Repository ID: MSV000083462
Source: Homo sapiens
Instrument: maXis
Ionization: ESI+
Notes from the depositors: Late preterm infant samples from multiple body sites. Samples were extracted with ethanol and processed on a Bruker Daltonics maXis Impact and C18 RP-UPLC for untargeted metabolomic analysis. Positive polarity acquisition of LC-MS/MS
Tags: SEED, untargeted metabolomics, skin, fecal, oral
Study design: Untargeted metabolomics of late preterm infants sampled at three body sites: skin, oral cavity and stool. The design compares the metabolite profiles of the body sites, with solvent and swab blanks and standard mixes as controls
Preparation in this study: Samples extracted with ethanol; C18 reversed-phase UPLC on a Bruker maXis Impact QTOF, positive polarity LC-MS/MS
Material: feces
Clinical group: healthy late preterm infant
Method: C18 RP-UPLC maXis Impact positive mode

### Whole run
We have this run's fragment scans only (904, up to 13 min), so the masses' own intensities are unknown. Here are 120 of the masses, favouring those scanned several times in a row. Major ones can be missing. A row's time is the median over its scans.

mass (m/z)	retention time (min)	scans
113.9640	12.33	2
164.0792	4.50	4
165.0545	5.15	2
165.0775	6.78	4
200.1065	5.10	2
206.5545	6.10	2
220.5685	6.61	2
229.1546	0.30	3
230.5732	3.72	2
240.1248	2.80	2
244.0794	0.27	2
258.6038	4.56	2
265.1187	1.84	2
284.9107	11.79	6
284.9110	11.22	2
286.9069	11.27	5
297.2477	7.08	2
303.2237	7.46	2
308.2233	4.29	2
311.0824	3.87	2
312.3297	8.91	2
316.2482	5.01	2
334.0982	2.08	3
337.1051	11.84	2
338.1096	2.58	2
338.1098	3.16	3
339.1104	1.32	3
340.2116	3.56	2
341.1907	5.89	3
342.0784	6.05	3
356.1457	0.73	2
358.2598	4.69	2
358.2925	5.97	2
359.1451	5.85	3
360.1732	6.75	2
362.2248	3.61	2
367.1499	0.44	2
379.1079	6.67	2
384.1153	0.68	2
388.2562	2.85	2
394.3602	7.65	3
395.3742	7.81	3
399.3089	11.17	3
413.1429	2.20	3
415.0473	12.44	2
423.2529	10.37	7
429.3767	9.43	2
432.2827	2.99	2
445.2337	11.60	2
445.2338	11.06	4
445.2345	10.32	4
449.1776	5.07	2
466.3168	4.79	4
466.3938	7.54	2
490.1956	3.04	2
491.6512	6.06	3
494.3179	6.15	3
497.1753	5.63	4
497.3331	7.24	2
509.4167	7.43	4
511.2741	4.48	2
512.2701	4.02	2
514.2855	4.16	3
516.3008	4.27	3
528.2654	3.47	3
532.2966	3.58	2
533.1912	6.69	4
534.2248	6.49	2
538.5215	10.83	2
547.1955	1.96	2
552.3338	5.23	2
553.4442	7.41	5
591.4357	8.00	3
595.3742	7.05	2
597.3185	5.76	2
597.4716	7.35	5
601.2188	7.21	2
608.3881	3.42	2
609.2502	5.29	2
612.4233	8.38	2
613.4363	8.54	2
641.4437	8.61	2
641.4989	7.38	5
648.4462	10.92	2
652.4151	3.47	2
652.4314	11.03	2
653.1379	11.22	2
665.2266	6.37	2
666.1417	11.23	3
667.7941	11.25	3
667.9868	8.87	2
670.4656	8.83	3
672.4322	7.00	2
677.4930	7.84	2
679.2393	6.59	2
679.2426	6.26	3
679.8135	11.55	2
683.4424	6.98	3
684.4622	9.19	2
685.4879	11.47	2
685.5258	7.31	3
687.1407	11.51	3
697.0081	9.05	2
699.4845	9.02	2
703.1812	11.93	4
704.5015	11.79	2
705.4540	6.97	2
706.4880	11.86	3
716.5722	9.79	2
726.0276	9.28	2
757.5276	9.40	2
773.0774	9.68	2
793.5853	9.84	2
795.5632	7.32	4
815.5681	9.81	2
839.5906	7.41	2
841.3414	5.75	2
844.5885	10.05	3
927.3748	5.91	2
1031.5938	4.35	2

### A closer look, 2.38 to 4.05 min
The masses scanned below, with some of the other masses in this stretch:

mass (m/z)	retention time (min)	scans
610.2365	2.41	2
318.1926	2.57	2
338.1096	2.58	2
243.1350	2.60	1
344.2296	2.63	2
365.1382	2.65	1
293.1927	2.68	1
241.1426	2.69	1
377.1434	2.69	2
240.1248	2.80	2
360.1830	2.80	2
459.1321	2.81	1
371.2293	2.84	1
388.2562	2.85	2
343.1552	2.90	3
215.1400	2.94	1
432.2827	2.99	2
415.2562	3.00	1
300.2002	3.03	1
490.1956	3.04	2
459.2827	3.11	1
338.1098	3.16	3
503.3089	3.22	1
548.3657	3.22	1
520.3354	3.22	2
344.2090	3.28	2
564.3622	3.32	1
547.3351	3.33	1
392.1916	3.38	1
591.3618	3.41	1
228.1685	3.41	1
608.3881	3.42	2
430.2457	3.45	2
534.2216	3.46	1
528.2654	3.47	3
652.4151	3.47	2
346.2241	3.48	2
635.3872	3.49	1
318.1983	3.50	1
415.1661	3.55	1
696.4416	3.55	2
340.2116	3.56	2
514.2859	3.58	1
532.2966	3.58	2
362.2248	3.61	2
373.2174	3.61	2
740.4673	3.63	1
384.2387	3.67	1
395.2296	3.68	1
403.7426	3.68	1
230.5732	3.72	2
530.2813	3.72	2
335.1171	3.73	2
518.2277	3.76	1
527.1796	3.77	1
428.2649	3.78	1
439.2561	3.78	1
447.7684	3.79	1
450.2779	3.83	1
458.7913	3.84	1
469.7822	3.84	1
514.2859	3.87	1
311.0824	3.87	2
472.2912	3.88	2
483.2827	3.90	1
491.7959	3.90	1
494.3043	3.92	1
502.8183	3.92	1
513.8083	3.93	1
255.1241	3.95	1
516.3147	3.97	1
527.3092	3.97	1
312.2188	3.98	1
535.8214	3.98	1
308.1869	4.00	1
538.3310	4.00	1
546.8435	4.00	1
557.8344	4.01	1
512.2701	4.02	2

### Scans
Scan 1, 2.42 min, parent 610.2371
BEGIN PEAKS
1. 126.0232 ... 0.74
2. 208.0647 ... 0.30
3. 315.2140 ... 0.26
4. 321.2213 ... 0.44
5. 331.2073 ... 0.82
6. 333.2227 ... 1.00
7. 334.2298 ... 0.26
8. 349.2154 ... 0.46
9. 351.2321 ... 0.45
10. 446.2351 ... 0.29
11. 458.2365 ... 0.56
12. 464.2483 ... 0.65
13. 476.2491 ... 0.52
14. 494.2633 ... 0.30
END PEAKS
Ion C26H44NO11S2+, likely [M+H]+ of C26H43NO11S2; structure open. This ion alone may not settle the call.
Peaks:
126.0232 = C2H8NO3S+
208.0647 = C7H14NO4S+
321.2213 = C23H29O+
349.2154 = C24H29O2+

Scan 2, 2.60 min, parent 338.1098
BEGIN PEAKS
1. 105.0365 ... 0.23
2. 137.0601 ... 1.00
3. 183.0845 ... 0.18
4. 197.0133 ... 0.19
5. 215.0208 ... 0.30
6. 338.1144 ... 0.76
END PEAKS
[M+Na]+ of C18H18O5; best candidate, uncertain: Diethylene glycol dibenzoate, O=C(OCCOCCOC(=O)c1ccccc1)c1ccccc1. What was isolated is the M+1 isotope of that ion.

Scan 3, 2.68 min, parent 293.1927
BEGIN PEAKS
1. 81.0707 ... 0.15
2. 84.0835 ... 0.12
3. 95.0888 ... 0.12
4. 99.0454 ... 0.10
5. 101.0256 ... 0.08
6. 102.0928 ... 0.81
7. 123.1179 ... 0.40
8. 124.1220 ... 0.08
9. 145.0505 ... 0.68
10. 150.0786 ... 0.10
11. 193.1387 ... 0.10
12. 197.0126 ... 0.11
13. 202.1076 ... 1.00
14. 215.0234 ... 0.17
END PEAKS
Low-mass fragments fit 123.1179 C9H15+, 81.0707 C6H9+.

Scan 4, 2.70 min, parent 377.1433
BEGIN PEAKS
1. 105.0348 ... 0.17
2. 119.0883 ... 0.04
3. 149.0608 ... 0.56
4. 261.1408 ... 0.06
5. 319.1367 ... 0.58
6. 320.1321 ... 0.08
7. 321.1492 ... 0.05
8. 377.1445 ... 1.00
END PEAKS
Ion formula probably C17H21N4O6+. A better scan would help confirm this.
Peaks:
105.0348 = C7H5O+
149.0608 = C9H9O2+
377.1445 = C17H21N4O6+ precursor

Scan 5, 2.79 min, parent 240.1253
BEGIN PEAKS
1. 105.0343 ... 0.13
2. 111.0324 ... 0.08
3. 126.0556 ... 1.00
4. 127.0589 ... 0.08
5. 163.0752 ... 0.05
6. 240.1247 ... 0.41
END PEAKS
Ion C12H18NO4+, likely [M+H]+ of C12H17NO4; structure open.
Peaks:
105.0343 = C7H5O+
126.0556 = C6H8NO2+
163.0752 = C10H11O2+ loss of C2H7NO2
240.1247 = C12H18NO4+ precursor

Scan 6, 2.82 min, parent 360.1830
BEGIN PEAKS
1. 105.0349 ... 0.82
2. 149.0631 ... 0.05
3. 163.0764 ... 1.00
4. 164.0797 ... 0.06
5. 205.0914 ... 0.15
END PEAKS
[M+NH4]+ of C20H22O5; best candidate, uncertain: Di(propylene glycol) dibenzoate, CC(COCC(C)OC(=O)c1ccccc1)OC(=O)c1ccccc1. Class: Benzene and substituted derivatives.
Candidates for C20H22O5 [M+NH4]+, with the chance of each:
Di(propylene glycol) dibenzoate, CC(COCC(C)OC(=O)c1ccccc1)OC(=O)c1ccccc1, p=62%
2-(2-benzoyloxypropoxy)propyl benzoate, CC(COC(=O)c1ccccc1)OCC(C)OC(=O)c1ccccc1, p=14%
2-(1-benzoyloxypropan-2-yloxy)propyl benzoate, CC(COC(=O)c1ccccc1)OC(C)COC(=O)c1ccccc1, p=6%
3-(3-benzoyloxypropoxy)propyl benzoate, O=C(OCCCOCCCOC(=O)c1ccccc1)c1ccccc1, p=4%
not listed, p=14%
Peaks:
105.0349 = C7H5O+
163.0764 = C10H11O2+

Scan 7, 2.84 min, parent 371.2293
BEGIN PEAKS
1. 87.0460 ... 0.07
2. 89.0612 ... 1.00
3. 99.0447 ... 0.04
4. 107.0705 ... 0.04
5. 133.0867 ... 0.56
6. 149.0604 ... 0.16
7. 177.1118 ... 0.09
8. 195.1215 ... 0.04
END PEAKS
[M+H]+ of C16H34O9: Octaethylene glycol, OCCOCCOCCOCCOCCOCCOCCOCCO. Class: Organooxygen compounds.
Candidates for C16H34O9 [M+H]+, with the chance of each:
Octaethylene glycol, OCCOCCOCCOCCOCCOCCOCCOCCO, p=91%
not listed, p=9%
Peaks:
87.0460 = C4H7O2+
89.0612 = C4H9O2+ (*CCOCCO)
107.0705 = C4H11O3+ (*OCCOCCO)
133.0867 = C6H13O3+ (*CCOCCOCCO)
149.0604 = C9H9O2+
177.1118 = C8H17O4+ (*CCOCCOCCOCCO)

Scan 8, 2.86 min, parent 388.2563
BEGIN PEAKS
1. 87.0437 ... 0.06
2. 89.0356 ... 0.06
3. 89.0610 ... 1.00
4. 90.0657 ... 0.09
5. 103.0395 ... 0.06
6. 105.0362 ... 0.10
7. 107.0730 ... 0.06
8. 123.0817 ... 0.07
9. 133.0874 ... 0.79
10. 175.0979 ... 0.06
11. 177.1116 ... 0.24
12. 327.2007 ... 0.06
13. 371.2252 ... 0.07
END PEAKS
Elutes with scan 7, and the two masses fit one molecule, C16H34O9, as [M+H]+ there and [M+NH4]+ here. Likely Octaethylene glycol, OCCOCCOCCOCCOCCOCCOCCOCCO (C16H34O9, [M+NH4]+). Class: Organooxygen compounds.
Candidates for C16H34O9 [M+NH4]+, with the chance of each:
Octaethylene glycol, OCCOCCOCCOCCOCCOCCOCCOCCO, p=87%
not listed, p=13%
Peaks:
87.0437 = C4H7O2+
89.0610 = C4H9O2+ (*CCOCCO)
103.0395 = C4H7O3+
123.0817 = C8H11O+
133.0874 = C6H13O3+ (*CCOCCOCCO)
175.0979 = C8H15O4+
177.1116 = C8H17O4+ (*CCOCCOCCOCCO)
327.2007 = C14H31O8+ (*OCCOCCOCCOCCOCCOCCOCCO)
371.2252 = C16H35O9+ loss of NH3

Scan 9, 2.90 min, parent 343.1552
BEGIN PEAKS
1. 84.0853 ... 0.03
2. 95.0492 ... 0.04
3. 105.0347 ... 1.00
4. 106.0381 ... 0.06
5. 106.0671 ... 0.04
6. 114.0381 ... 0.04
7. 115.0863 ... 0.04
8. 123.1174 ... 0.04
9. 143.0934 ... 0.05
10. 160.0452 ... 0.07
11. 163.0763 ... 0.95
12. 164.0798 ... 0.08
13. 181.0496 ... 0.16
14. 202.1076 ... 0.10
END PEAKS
[M+H]+ of C20H22O5; best candidate, uncertain: Di(propylene glycol) dibenzoate, CC(COCC(C)OC(=O)c1ccccc1)OC(=O)c1ccccc1. Class: Benzene and substituted derivatives.
Candidates for C20H22O5 [M+H]+, with the chance of each:
Di(propylene glycol) dibenzoate, CC(COCC(C)OC(=O)c1ccccc1)OC(=O)c1ccccc1, p=59%
2-(2-benzoyloxypropoxy)propyl benzoate, CC(COC(=O)c1ccccc1)OCC(C)OC(=O)c1ccccc1, p=11%
3-(3-benzoyloxypropoxy)propyl benzoate, O=C(OCCCOCCCOC(=O)c1ccccc1)c1ccccc1, p=10%
2-(1-benzoyloxypropan-2-yloxy)propyl benzoate, CC(COC(=O)c1ccccc1)OC(C)COC(=O)c1ccccc1, p=9%
not listed, p=11%
Peaks:
95.0492 = C6H7O+
105.0347 = C7H5O+
123.1174 = C9H15+
163.0763 = C10H11O2+
181.0496 = C9H9O4+

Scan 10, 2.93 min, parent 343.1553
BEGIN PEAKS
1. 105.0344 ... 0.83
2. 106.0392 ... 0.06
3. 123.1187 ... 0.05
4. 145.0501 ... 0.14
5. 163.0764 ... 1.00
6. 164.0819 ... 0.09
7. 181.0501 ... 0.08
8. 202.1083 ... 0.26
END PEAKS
[M+H]+ of C20H22O5; best candidate, uncertain: Di(propylene glycol) dibenzoate, CC(COCC(C)OC(=O)c1ccccc1)OC(=O)c1ccccc1. Class: Benzene and substituted derivatives.
Candidates for C20H22O5 [M+H]+, with the chance of each:
Di(propylene glycol) dibenzoate, CC(COCC(C)OC(=O)c1ccccc1)OC(=O)c1ccccc1, p=59%
2-(2-benzoyloxypropoxy)propyl benzoate, CC(COC(=O)c1ccccc1)OCC(C)OC(=O)c1ccccc1, p=11%
3-(3-benzoyloxypropoxy)propyl benzoate, O=C(OCCCOCCCOC(=O)c1ccccc1)c1ccccc1, p=10%
2-(1-benzoyloxypropan-2-yloxy)propyl benzoate, CC(COC(=O)c1ccccc1)OC(C)COC(=O)c1ccccc1, p=9%
not listed, p=11%
Peaks:
105.0344 = C7H5O+
123.1187 = C9H15+
145.0501 = C6H9O4+
163.0764 = C10H11O2+
181.0501 = C9H9O4+

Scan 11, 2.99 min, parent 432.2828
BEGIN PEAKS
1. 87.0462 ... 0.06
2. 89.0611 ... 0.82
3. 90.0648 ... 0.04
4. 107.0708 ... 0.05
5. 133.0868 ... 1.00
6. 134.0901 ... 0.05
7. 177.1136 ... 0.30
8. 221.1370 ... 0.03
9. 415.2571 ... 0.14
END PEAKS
Likely Nonaethylene glycol, OCCOCCOCCOCCOCCOCCOCCOCCOCCO (C18H38O10, [M+NH4]+). Class: Organooxygen compounds.
Candidates for C18H38O10 [M+NH4]+, with the chance of each:
Nonaethylene glycol, OCCOCCOCCOCCOCCOCCOCCOCCOCCO, p=87%
not listed, p=13%
Peaks:
87.0462 = C4H7O2+
89.0611 = C4H9O2+ (*CCOCCO)
107.0708 = C4H11O3+ (*OCCOCCO)
133.0868 = C6H13O3+ (*CCOCCOCCO)
177.1136 = C8H17O4+ (*CCOCCOCCOCCO)
415.2571 = C18H39O10+ loss of NH3

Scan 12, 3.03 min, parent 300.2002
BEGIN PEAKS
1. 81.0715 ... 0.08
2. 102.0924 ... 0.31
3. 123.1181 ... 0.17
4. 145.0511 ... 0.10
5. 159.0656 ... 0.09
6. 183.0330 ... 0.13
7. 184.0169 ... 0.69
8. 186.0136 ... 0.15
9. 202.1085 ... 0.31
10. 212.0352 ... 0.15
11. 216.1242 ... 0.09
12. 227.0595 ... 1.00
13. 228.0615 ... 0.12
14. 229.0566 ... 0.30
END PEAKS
Low-mass fragments fit 123.1181 C9H15+, 81.0715 C6H9+.

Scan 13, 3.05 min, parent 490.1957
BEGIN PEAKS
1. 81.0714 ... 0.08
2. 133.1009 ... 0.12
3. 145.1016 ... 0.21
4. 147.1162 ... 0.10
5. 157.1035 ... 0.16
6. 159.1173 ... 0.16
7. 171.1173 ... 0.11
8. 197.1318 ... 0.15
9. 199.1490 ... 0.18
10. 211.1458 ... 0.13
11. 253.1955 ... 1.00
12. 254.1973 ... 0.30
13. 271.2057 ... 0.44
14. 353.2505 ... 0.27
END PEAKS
Low-mass fragments fit 81.0714 C6H9+.

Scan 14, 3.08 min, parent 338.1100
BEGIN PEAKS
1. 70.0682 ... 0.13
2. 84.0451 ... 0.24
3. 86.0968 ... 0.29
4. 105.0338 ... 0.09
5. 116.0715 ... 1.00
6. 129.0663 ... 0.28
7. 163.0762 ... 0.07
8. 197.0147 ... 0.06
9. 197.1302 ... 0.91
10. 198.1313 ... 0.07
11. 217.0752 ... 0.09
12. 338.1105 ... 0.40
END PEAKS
Low-mass fragments fit 116.0715 C5H10NO2+, 86.0968 C5H12N+, 84.0451 C4H6NO+. Commonly read as 86.0968 (leucine or isoleucine immonium), 84.0451 (glutamate or glutamine fragment), though other structures fit.

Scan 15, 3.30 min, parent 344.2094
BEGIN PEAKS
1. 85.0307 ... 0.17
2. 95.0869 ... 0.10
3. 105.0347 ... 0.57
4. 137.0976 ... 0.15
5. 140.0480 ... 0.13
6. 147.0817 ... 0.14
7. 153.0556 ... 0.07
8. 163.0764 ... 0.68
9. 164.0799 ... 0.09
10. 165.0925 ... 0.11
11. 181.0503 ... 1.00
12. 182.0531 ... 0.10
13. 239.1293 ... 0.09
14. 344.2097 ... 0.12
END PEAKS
Tentatively the lipid CAR 10:2;O2 (C17H29NO6, [M+H]+).
Peaks:
95.0869 = C7H11+
105.0347 = C7H5O+
137.0976 = C9H13O+
140.0480 = C10H6N+
147.0817 = C10H11O+
153.0556 = C8H9O3+
163.0764 = C10H11O2+
165.0925 = C10H13O2+
181.0503 = C9H9O4+
239.1293 = C13H19O4+
344.2097 = C17H30NO6+ precursor

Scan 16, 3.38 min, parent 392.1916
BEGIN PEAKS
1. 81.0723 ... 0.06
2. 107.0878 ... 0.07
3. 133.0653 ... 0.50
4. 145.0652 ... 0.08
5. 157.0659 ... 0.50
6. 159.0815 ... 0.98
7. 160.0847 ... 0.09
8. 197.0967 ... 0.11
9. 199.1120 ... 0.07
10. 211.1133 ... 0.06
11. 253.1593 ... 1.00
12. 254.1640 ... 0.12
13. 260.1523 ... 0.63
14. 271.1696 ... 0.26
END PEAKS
Ion formula C21H30NO4S+; adduct and structure open. Class: Steroids and steroid derivatives. A better scan would help confirm this.
Peaks:
133.0653 = C9H9O+
145.0652 = C10H9O+
157.0659 = C11H9O+
159.0815 = C11H11O+
197.0967 = C14H13O+
199.1120 = C14H15O+
253.1593 = C18H21O+
271.1696 = C18H23O2+

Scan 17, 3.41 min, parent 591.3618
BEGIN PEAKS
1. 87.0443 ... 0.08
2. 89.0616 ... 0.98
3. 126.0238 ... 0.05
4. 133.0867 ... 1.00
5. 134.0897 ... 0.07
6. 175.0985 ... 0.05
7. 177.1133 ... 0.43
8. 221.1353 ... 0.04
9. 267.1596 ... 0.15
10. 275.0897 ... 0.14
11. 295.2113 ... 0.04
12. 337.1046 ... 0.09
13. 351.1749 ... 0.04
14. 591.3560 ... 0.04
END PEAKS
Tentative: HO-PEG13-OH (C26H54O14, [M+H]+), OCCOCCOCCOCCOCCOCCOCCOCCOCCOCCOCCOCCOCCO, or a close isomer.
Peaks:
87.0443 = C4H7O2+
89.0616 = C4H9O2+
133.0867 = C6H13O3+
175.0985 = C8H15O4+
177.1133 = C8H17O4+
221.1353 = C17H17+
591.3560 = C26H55O14+ precursor

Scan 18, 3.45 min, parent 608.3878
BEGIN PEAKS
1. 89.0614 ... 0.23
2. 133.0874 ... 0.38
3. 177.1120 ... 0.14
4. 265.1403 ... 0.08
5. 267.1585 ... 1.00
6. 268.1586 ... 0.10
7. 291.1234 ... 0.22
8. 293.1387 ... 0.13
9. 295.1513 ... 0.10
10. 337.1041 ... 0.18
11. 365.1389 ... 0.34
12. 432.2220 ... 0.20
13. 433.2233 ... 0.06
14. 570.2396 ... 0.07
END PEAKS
Appears at about the same time as scan 17, and the two masses fit one molecule, C26H54O14, as [M+H]+ there and [M+NH4]+ here. [M+NH4]+ of C26H54O14; best candidate, uncertain: HO-PEG13-OH, OCCOCCOCCOCCOCCOCCOCCOCCOCCOCCOCCOCCOCCO.
Candidates for C26H54O14 [M+NH4]+, with the chance of each:
HO-PEG13-OH, OCCOCCOCCOCCOCCOCCOCCOCCOCCOCCOCCOCCOCCO, p=66%
not listed, p=34%
Peaks:
89.0614 = C4H9O2+
133.0874 = C6H13O3+
177.1120 = C8H17O4+
267.1585 = C15H23O4+
291.1234 = C16H19O5+
293.1387 = C16H21O5+

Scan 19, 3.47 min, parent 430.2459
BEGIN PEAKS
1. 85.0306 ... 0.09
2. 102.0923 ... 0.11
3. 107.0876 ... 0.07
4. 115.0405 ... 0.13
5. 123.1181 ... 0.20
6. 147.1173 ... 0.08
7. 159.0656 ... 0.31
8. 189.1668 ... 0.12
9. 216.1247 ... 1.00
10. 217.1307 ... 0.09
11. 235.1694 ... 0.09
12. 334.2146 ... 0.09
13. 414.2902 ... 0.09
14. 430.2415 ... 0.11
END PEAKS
Ion C21H36NO8+, likely [M+H]+ of C21H35NO8; structure open. A better scan would help confirm this.
Candidates for C21H35NO8 [M+H]+, with the chance of each:
COC(=O)CCC(=O)OCCN1C(C)(C)CC(OC(=O)CCC(=O)OC)CC1(C)C, p=25%
CC1(C)CC(OC(=O)CCCC(=O)O)CC(C)(C)N1CCOC(=O)CCCC(=O)O (in silico), p=5%
not listed, p=70%
Peaks:
102.0923 = C5H12NO+
107.0876 = C8H11+
115.0405 = C5H7O3+
123.1181 = C9H15+
147.1173 = C11H15+
159.0656 = C7H11O4+
216.1247 = C10H18NO4+
235.1694 = C15H23O2+
430.2415 = C21H36NO8+ precursor

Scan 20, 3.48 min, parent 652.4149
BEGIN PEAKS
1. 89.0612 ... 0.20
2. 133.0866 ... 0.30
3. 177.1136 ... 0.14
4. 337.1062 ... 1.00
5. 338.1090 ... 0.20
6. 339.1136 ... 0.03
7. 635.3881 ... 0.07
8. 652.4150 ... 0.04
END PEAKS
Ion formula probably C28H62NO15+.

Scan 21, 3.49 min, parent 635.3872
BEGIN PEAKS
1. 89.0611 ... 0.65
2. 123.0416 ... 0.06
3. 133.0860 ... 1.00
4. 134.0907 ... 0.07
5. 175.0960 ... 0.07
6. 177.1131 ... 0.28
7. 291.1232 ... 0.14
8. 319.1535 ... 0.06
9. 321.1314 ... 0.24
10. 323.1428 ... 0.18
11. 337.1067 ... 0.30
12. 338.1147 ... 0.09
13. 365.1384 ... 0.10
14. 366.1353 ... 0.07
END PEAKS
Likely HO-PEG14-OH, OCCOCCOCCOCCOCCOCCOCCOCCOCCOCCOCCOCCOCCOCCO (C28H58O15, [M+H]+). Class: Organooxygen compounds.
Candidates for C28H58O15 [M+H]+, with the chance of each:
HO-PEG14-OH, OCCOCCOCCOCCOCCOCCOCCOCCOCCOCCOCCOCCOCCOCCO, p=79%
not listed, p=21%
Peaks:
89.0611 = C4H9O2+ (*CCOCCO)
133.0860 = C6H13O3+ (*CCOCCOCCO)
175.0960 = C8H15O4+
177.1131 = C8H17O4+ (*CCOCCOCCOCCO)
291.1232 = C16H19O5+
319.1535 = C18H23O5+

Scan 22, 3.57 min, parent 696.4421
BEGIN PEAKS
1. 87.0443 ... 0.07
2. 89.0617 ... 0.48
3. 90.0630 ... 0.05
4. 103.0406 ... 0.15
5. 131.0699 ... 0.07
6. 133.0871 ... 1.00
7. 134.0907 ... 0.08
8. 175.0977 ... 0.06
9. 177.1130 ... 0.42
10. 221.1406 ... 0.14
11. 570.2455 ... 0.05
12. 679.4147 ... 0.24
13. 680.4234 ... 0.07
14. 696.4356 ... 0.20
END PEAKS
Likely HO-PEG15-OH, OCCOCCOCCOCCOCCOCCOCCOCCOCCOCCOCCOCCOCCOCCOCCO (C30H62O16, [M+NH4]+). A better scan would help confirm this.
Candidates for C30H62O16 [M+NH4]+, with the chance of each:
HO-PEG15-OH, OCCOCCOCCOCCOCCOCCOCCOCCOCCOCCOCCOCCOCCOCCOCCO, p=71%
not listed, p=29%
Peaks:
87.0443 = C4H7O2+
89.0617 = C4H9O2+ (*CCOCCO)
103.0406 = C4H7O3+
131.0699 = C6H11O3+
133.0871 = C6H13O3+ (*CCOCCOCCO)
175.0977 = C8H15O4+
177.1130 = C8H17O4+ (*CCOCCOCCOCCO)
221.1406 = C10H21O5+ (*CCOCCOCCOCCOCCO)
679.4147 = C30H63O16+ loss of NH3
696.4356 = C30H66NO16+ precursor

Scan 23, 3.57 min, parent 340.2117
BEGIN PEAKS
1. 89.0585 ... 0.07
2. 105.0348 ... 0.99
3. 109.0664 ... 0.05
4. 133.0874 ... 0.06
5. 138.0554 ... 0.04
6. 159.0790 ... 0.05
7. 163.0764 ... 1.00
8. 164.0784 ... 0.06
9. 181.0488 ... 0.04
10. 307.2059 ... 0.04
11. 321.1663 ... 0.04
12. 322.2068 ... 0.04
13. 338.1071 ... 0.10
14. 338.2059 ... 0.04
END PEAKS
Ranked ion formulas (unconfirmed): C18H30NO5+ 0.66. Assuming C18H30NO5+: peaks explained: 163.0764 C10H11O2+, 159.0790 C11H11O+, 138.0554 C7H8NO2+, 109.0664 C7H9O+, 105.0348 C7H5O+.

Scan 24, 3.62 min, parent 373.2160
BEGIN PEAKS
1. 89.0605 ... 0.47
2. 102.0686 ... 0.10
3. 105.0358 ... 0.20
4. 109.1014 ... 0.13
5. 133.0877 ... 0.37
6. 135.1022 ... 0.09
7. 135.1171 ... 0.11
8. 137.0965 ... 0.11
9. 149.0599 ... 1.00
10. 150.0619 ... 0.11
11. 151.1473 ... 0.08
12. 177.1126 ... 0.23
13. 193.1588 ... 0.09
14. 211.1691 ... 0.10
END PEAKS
Low-mass fragments fit 89.0605 C4H9O2+. Commonly read as 89.0605 (polyethylene glycol unit), though other structures fit. Ranked ion formulas (unconfirmed): C18H33N2O4S+ 0.18.

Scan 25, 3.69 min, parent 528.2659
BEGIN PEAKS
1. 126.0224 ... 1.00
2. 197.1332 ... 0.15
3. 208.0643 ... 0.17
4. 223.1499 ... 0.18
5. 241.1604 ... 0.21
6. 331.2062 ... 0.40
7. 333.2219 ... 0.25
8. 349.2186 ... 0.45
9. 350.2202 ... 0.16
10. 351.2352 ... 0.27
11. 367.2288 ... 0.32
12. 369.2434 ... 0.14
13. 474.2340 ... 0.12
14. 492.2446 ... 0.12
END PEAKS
Ion formula probably C26H42NO8S+.
Peaks:
126.0224 = C2H8NO3S+
197.1332 = C15H17+
208.0643 = C7H14NO4S+
474.2340 = C26H36NO5S+ loss of 3 H2O
492.2446 = C26H38NO6S+ loss of 2 H2O

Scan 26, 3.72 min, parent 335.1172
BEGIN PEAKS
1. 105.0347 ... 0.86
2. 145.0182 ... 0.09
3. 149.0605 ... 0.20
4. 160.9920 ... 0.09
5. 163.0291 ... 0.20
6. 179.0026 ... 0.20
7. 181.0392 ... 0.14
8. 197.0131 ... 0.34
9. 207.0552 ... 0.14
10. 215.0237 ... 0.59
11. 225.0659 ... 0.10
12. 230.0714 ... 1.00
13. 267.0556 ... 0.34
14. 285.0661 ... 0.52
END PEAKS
Reads as metal adduct ion.

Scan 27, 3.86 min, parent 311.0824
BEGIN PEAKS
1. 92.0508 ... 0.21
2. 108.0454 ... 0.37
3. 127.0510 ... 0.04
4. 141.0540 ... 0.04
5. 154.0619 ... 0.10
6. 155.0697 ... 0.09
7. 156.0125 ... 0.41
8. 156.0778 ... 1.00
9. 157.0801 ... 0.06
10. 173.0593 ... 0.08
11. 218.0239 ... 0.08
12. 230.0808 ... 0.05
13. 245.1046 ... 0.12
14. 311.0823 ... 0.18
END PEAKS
Likely Sulfadimethoxine, COc1cc(NS(=O)(=O)c2ccc(N)cc2)nc(OC)n1 (C12H14N4O4S, [M+H]+). Class: Benzene and substituted derivatives.
Candidates for C12H14N4O4S [M+H]+, with the chance of each:
Sulfadimethoxine, COc1cc(NS(=O)(=O)c2ccc(N)cc2)nc(OC)n1, p=79%
sulphamoprine, COc1cc(OC)nc(NS(=O)(=O)c2ccc(N)cc2)n1, p=9%
Sulfadoxine, COc1ncnc(NS(=O)(=O)c2ccc(N)cc2)c1OC, p=5%
not listed, p=7%
Peaks:
92.0508 = C6H6N+ (*c1ccc(N)cc1)
108.0454 = C6H6NO+
154.0619 = C6H8N3O2+ (*Nc1cc(OC)nc(OC)n1)
155.0697 = C8H11O3+
156.0125 = C6H6NO2S+ (*S(=O)(=O)c1ccc(N)cc1)
156.0778 = C6H10N3O2+ (*Nc1cc(OC)nc(OC)n1)
218.0239 = C6H8N3O4S+ (*S(=O)(=O)Nc1cc(OC)nc(OC)n1)
245.1046 = C12H13N4O2+ loss of H2O2S
311.0823 = C12H15N4O4S+ precursor

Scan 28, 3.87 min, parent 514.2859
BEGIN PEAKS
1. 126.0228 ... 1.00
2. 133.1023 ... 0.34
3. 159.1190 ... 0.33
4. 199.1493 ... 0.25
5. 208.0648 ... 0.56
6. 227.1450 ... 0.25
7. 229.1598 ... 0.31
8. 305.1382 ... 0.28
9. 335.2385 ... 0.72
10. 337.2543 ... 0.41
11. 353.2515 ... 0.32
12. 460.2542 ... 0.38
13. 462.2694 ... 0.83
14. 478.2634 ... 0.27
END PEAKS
Ion C26H44NO7S+, likely [M+H]+ of C26H43NO7S; structure open. Class: Steroids and steroid derivatives. A better scan would help confirm this.
Peaks:
126.0228 = C2H8NO3S+
133.1023 = C10H13+
199.1493 = C15H19+
208.0648 = C7H14NO4S+
229.1598 = C16H21O+
305.1382 = C17H21O5+
460.2542 = C26H38NO4S+ loss of 3 H2O
478.2634 = C26H40NO5S+ loss of 2 H2O

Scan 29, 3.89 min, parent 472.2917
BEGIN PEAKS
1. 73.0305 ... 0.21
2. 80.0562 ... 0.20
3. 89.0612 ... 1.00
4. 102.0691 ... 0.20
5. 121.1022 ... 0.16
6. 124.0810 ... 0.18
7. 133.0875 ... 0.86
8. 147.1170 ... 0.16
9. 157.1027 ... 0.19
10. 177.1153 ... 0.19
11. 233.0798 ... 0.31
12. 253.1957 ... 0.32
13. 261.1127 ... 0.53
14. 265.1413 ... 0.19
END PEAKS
Ion formula probably C24H42NO8+. A better scan would help confirm this.
Peaks:
73.0305 = C3H5O2+
89.0612 = C4H9O2+
121.1022 = C9H13+
133.0875 = C6H13O3+
147.1170 = C11H15+
157.1027 = C12H13+
233.0798 = C13H13O4+
253.1957 = C19H25+
265.1413 = C15H21O4+

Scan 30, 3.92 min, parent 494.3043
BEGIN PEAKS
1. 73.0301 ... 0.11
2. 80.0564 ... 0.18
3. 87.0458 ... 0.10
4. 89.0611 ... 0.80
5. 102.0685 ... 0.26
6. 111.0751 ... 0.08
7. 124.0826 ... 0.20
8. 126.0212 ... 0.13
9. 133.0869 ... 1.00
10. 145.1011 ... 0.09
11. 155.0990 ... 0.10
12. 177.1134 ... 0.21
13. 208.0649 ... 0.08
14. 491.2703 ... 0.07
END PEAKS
Low-mass fragments fit 89.0611 C4H9O2+, 87.0458 C4H7O2+, 73.0301 C3H5O2+. Commonly read as 89.0611 (polyethylene glycol unit), though other structures fit.

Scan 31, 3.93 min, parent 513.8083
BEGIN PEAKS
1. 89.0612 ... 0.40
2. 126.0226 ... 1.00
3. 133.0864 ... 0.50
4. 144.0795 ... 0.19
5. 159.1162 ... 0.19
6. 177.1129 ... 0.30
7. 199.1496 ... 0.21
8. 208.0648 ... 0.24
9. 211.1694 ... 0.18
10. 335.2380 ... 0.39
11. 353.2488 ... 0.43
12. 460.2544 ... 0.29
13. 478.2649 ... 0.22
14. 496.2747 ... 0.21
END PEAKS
Low-mass fragments fit 89.0612 C4H9O2+. Commonly read as 89.0612 (polyethylene glycol unit), though other structures fit.

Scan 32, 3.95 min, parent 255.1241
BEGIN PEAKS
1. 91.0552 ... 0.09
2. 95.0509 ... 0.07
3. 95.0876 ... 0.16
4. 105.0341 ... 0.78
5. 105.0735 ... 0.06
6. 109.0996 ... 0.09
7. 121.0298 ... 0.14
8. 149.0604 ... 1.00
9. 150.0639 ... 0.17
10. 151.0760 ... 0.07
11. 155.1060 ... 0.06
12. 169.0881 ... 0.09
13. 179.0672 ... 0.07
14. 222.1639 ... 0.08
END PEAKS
Likely 2-[2-(2-hydroxyethoxy)ethoxy]ethyl benzoate, O=C(OCCOCCOCCO)c1ccccc1 (C13H18O5, [M+H]+). Class: Benzene and substituted derivatives.
Candidates for C13H18O5 [M+H]+, with the chance of each:
2-[2-(2-hydroxyethoxy)ethoxy]ethyl benzoate, O=C(OCCOCCOCCO)c1ccccc1, p=76%
not listed, p=24%
Peaks:
91.0552 = C7H7+
95.0509 = C6H7O+
95.0876 = C7H11+
105.0341 = C7H5O+ benzoyl
109.0996 = C8H13+
121.0298 = C7H5O2+ (*OC(=O)c1ccccc1)
149.0604 = C9H9O2+ (*CCOC(=O)c1ccccc1)
151.0760 = C9H11O2+ (*CCOC(=O)c1ccccc1)
155.1060 = C9H15O2+
169.0881 = C9H13O3+ loss of C4H6O2

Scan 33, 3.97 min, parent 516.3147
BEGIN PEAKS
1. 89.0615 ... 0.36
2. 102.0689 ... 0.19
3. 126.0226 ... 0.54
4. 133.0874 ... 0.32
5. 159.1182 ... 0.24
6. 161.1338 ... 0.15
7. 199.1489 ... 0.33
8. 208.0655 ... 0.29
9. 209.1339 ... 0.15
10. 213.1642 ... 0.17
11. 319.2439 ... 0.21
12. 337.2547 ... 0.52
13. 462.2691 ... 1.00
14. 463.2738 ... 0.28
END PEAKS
Ion formula probably C26H46NO9+. A better scan would help confirm this.
Peaks:
89.0615 = C4H9O2+
133.0874 = C6H13O3+
159.1182 = C12H15+
161.1338 = C12H17+
199.1489 = C15H19+
209.1339 = C16H17+
213.1642 = C16H21+
319.2439 = C24H31+
337.2547 = C24H33O+
462.2691 = C22H40NO9+ loss of C4H6

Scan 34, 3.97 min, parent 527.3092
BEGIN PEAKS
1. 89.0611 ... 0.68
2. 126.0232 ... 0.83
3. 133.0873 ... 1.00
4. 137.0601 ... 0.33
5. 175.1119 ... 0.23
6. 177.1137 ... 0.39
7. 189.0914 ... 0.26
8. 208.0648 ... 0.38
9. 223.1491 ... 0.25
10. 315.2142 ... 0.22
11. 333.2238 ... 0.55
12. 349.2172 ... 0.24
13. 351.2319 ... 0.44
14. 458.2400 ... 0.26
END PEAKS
Ion formula probably C24H47O12+. A better scan would help confirm this.
Candidates for C24H46O12 [M+H]+, with the chance of each:
C#COCCOCCOCCOCCOCCOCCOCCOCCOCCOCCOCCO, p=7%
C=C(C)C(=O)OCCOCCOCCOCCOCCOCCOCCOCCOCCOCCO, p=4%
not listed, p=89%
Peaks:
89.0611 = C4H9O2+
133.0873 = C6H13O3+
137.0601 = C8H9O2+
175.1119 = C12H15O+
177.1137 = C8H17O4+
189.0914 = C12H13O2+
223.1491 = C17H19+
315.2142 = C17H31O5+

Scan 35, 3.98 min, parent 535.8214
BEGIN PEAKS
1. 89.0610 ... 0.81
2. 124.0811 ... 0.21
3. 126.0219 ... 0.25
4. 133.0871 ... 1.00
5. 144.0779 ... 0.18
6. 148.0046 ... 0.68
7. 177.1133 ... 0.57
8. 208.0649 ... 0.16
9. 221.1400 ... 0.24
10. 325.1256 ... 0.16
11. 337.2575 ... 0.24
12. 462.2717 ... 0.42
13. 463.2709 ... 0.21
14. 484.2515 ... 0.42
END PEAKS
Low-mass fragments fit 89.0610 C4H9O2+. Commonly read as 89.0610 (polyethylene glycol unit), though other structures fit.

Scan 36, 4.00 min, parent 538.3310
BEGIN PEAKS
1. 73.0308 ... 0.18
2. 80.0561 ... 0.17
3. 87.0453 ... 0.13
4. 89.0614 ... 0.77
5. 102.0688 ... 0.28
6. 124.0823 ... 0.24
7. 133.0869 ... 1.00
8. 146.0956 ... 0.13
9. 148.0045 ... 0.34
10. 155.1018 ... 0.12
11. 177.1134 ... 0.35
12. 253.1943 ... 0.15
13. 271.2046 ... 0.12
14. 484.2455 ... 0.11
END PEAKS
Low-mass fragments fit 89.0614 C4H9O2+, 87.0453 C4H7O2+. Commonly read as 89.0614 (polyethylene glycol unit), though other structures fit.

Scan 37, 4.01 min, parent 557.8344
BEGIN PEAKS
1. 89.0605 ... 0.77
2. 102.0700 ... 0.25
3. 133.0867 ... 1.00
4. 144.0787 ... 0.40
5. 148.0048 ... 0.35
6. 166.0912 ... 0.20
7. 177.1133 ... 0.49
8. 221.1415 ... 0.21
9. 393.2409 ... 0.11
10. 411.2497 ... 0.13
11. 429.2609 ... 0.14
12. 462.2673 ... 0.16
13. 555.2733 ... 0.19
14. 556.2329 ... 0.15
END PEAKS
Low-mass fragments fit 89.0605 C4H9O2+. Commonly read as 89.0605 (polyethylene glycol unit), though other structures fit.

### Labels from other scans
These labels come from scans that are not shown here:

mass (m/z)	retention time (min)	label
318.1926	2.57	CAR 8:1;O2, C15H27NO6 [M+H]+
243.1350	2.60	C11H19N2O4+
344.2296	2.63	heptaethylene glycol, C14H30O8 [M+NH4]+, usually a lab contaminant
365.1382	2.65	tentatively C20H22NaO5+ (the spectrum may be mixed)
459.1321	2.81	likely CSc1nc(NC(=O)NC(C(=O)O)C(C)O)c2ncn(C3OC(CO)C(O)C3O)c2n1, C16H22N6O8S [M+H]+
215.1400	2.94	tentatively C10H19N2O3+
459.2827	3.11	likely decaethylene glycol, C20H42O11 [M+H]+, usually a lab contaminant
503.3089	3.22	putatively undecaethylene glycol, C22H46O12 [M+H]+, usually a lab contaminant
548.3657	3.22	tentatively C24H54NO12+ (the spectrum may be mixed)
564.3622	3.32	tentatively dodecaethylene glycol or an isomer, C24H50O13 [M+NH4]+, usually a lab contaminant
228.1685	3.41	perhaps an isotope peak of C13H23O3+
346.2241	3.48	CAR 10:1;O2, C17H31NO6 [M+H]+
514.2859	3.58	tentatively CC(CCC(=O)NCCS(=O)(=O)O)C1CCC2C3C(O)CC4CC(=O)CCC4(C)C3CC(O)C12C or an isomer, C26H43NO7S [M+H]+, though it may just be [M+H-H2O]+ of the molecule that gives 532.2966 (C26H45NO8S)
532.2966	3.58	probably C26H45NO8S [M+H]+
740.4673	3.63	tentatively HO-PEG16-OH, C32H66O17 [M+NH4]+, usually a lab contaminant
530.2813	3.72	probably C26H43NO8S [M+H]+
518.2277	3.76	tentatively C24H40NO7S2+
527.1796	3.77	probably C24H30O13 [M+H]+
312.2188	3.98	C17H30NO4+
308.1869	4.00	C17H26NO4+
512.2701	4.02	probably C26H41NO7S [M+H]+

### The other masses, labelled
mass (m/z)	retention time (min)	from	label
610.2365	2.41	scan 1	probably C26H43NO11S2 [M+H]+
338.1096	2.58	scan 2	perhaps an isotope peak of C18H18NaO5+
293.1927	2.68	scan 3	unlabelled
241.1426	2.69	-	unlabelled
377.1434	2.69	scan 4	tentatively C17H21N4O6+
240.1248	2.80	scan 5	probably C12H17NO4 [M+H]+
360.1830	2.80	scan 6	tentatively Di(propylene glycol) dibenzoate, C20H22O5 [M+NH4]+, usually a lab contaminant
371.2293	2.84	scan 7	Octaethylene glycol, C16H34O9 [M+H]+, usually a lab contaminant
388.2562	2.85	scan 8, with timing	probably [M+NH4]+ of the molecule that gives 371.2293 (Octaethylene glycol), usually a lab contaminant
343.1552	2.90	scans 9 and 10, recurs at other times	tentatively Di(propylene glycol) dibenzoate, C20H22O5 [M+H]+, usually a lab contaminant (perhaps background, or a peak's tail)
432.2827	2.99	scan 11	likely Nonaethylene glycol, C18H38O10 [M+NH4]+, usually a lab contaminant
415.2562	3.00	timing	probably [M+H]+ of the molecule that gives 432.2827 (likely Nonaethylene glycol), usually a lab contaminant
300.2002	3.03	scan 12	unlabelled
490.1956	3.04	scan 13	unlabelled
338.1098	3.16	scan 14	unlabelled
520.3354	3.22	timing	probably [M+NH4]+ of the molecule that gives 503.3089 (putatively undecaethylene glycol), usually a lab contaminant
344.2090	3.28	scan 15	tentatively CAR 10:2;O2, C17H29NO6 [M+H]+
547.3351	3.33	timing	probably [M+H]+ of the molecule that gives 564.3622 (tentatively dodecaethylene glycol or an isomer), usually a lab contaminant
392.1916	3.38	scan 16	probably C21H30NO4S+
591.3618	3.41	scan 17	tentatively HO-PEG13-OH or an isomer, C26H54O14 [M+H]+, usually a lab contaminant
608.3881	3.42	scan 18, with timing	probably [M+NH4]+ of the molecule that gives 591.3618 (tentatively HO-PEG13-OH or an isomer), usually a lab contaminant
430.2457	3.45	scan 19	probably C21H35NO8 [M+H]+
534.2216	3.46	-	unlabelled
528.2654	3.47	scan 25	tentatively C26H42NO8S+
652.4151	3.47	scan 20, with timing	probably [M+NH4]+ of the molecule that gives 635.3872 (likely HO-PEG14-OH), usually a lab contaminant
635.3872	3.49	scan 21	likely HO-PEG14-OH, C28H58O15 [M+H]+, usually a lab contaminant
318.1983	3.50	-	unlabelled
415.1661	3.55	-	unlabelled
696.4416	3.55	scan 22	likely HO-PEG15-OH, C30H62O16 [M+NH4]+, usually a lab contaminant
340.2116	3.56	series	probably an ethoxylated polymer, in a series 44.026 Da apart in neutral mass
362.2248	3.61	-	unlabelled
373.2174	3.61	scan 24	unlabelled
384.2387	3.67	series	probably an ethoxylated polymer, in a series 44.026 Da apart in neutral mass
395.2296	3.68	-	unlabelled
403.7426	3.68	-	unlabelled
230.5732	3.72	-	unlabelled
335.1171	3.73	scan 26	probably a metal adduct ion
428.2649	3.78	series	probably an ethoxylated polymer, in a series 44.026 Da apart in neutral mass
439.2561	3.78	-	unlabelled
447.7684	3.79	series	probably an ethoxylated polymer, in a series 44.026 Da apart in neutral mass
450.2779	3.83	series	probably an ethoxylated polymer, in a series 44.026 Da apart in neutral mass
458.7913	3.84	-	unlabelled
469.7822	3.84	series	probably an ethoxylated polymer, in a series 44.026 Da apart in neutral mass
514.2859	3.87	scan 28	probably C26H43NO7S [M+H]+
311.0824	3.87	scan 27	likely Sulfadimethoxine, C12H14N4O4S [M+H]+, often an added standard
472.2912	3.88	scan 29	tentatively C24H42NO8+, in a PEG-type series, so probably a contaminant
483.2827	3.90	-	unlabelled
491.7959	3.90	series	probably an ethoxylated polymer, in a series 44.026 Da apart in neutral mass
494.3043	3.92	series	probably an ethoxylated polymer, in a series 44.026 Da apart in neutral mass
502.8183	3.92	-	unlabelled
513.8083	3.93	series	probably an ethoxylated polymer, in a series 44.026 Da apart in neutral mass
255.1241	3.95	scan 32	likely 2-[2-(2-hydroxyethoxy)ethoxy]ethyl benzoate, C13H18O5 [M+H]+, usually a lab contaminant
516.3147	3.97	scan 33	tentatively C26H46NO9+, in a PEG-type series, so probably a contaminant
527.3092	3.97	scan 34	tentatively C24H47O12+
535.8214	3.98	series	probably an ethoxylated polymer, in a series 44.026 Da apart in neutral mass
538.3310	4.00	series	probably an ethoxylated polymer, in a series 44.026 Da apart in neutral mass
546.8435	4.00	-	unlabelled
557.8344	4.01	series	probably an ethoxylated polymer, in a series 44.026 Da apart in neutral mass

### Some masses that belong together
- At 2.84 min, 2 masses probably come from one molecule, Octaethylene glycol (C16H34O9), usually a lab contaminant: 371.2293 [M+H]+ and 388.2562 [M+NH4]+.
- At 2.99 min, 2 masses probably come from one molecule, likely Nonaethylene glycol (C18H38O10), usually a lab contaminant: 432.2827 [M+NH4]+ and 415.2562 [M+H]+.
- At 3.22 min, 2 masses probably come from one molecule, putatively undecaethylene glycol (C22H46O12), usually a lab contaminant: 503.3089 [M+H]+ and 520.3354 [M+NH4]+.
- At 3.32 min, 2 masses probably come from one molecule, tentatively dodecaethylene glycol or an isomer (C24H50O13), usually a lab contaminant: 564.3622 [M+NH4]+ and 547.3351 [M+H]+.
- At 3.41 min, 2 masses probably come from one molecule, tentatively HO-PEG13-OH or an isomer (C26H54O14), usually a lab contaminant: 591.3618 [M+H]+ and 608.3881 [M+NH4]+.
- At 3.49 min, 2 masses probably come from one molecule, likely HO-PEG14-OH (C28H58O15), usually a lab contaminant: 635.3872 [M+H]+ and 652.4151 [M+NH4]+.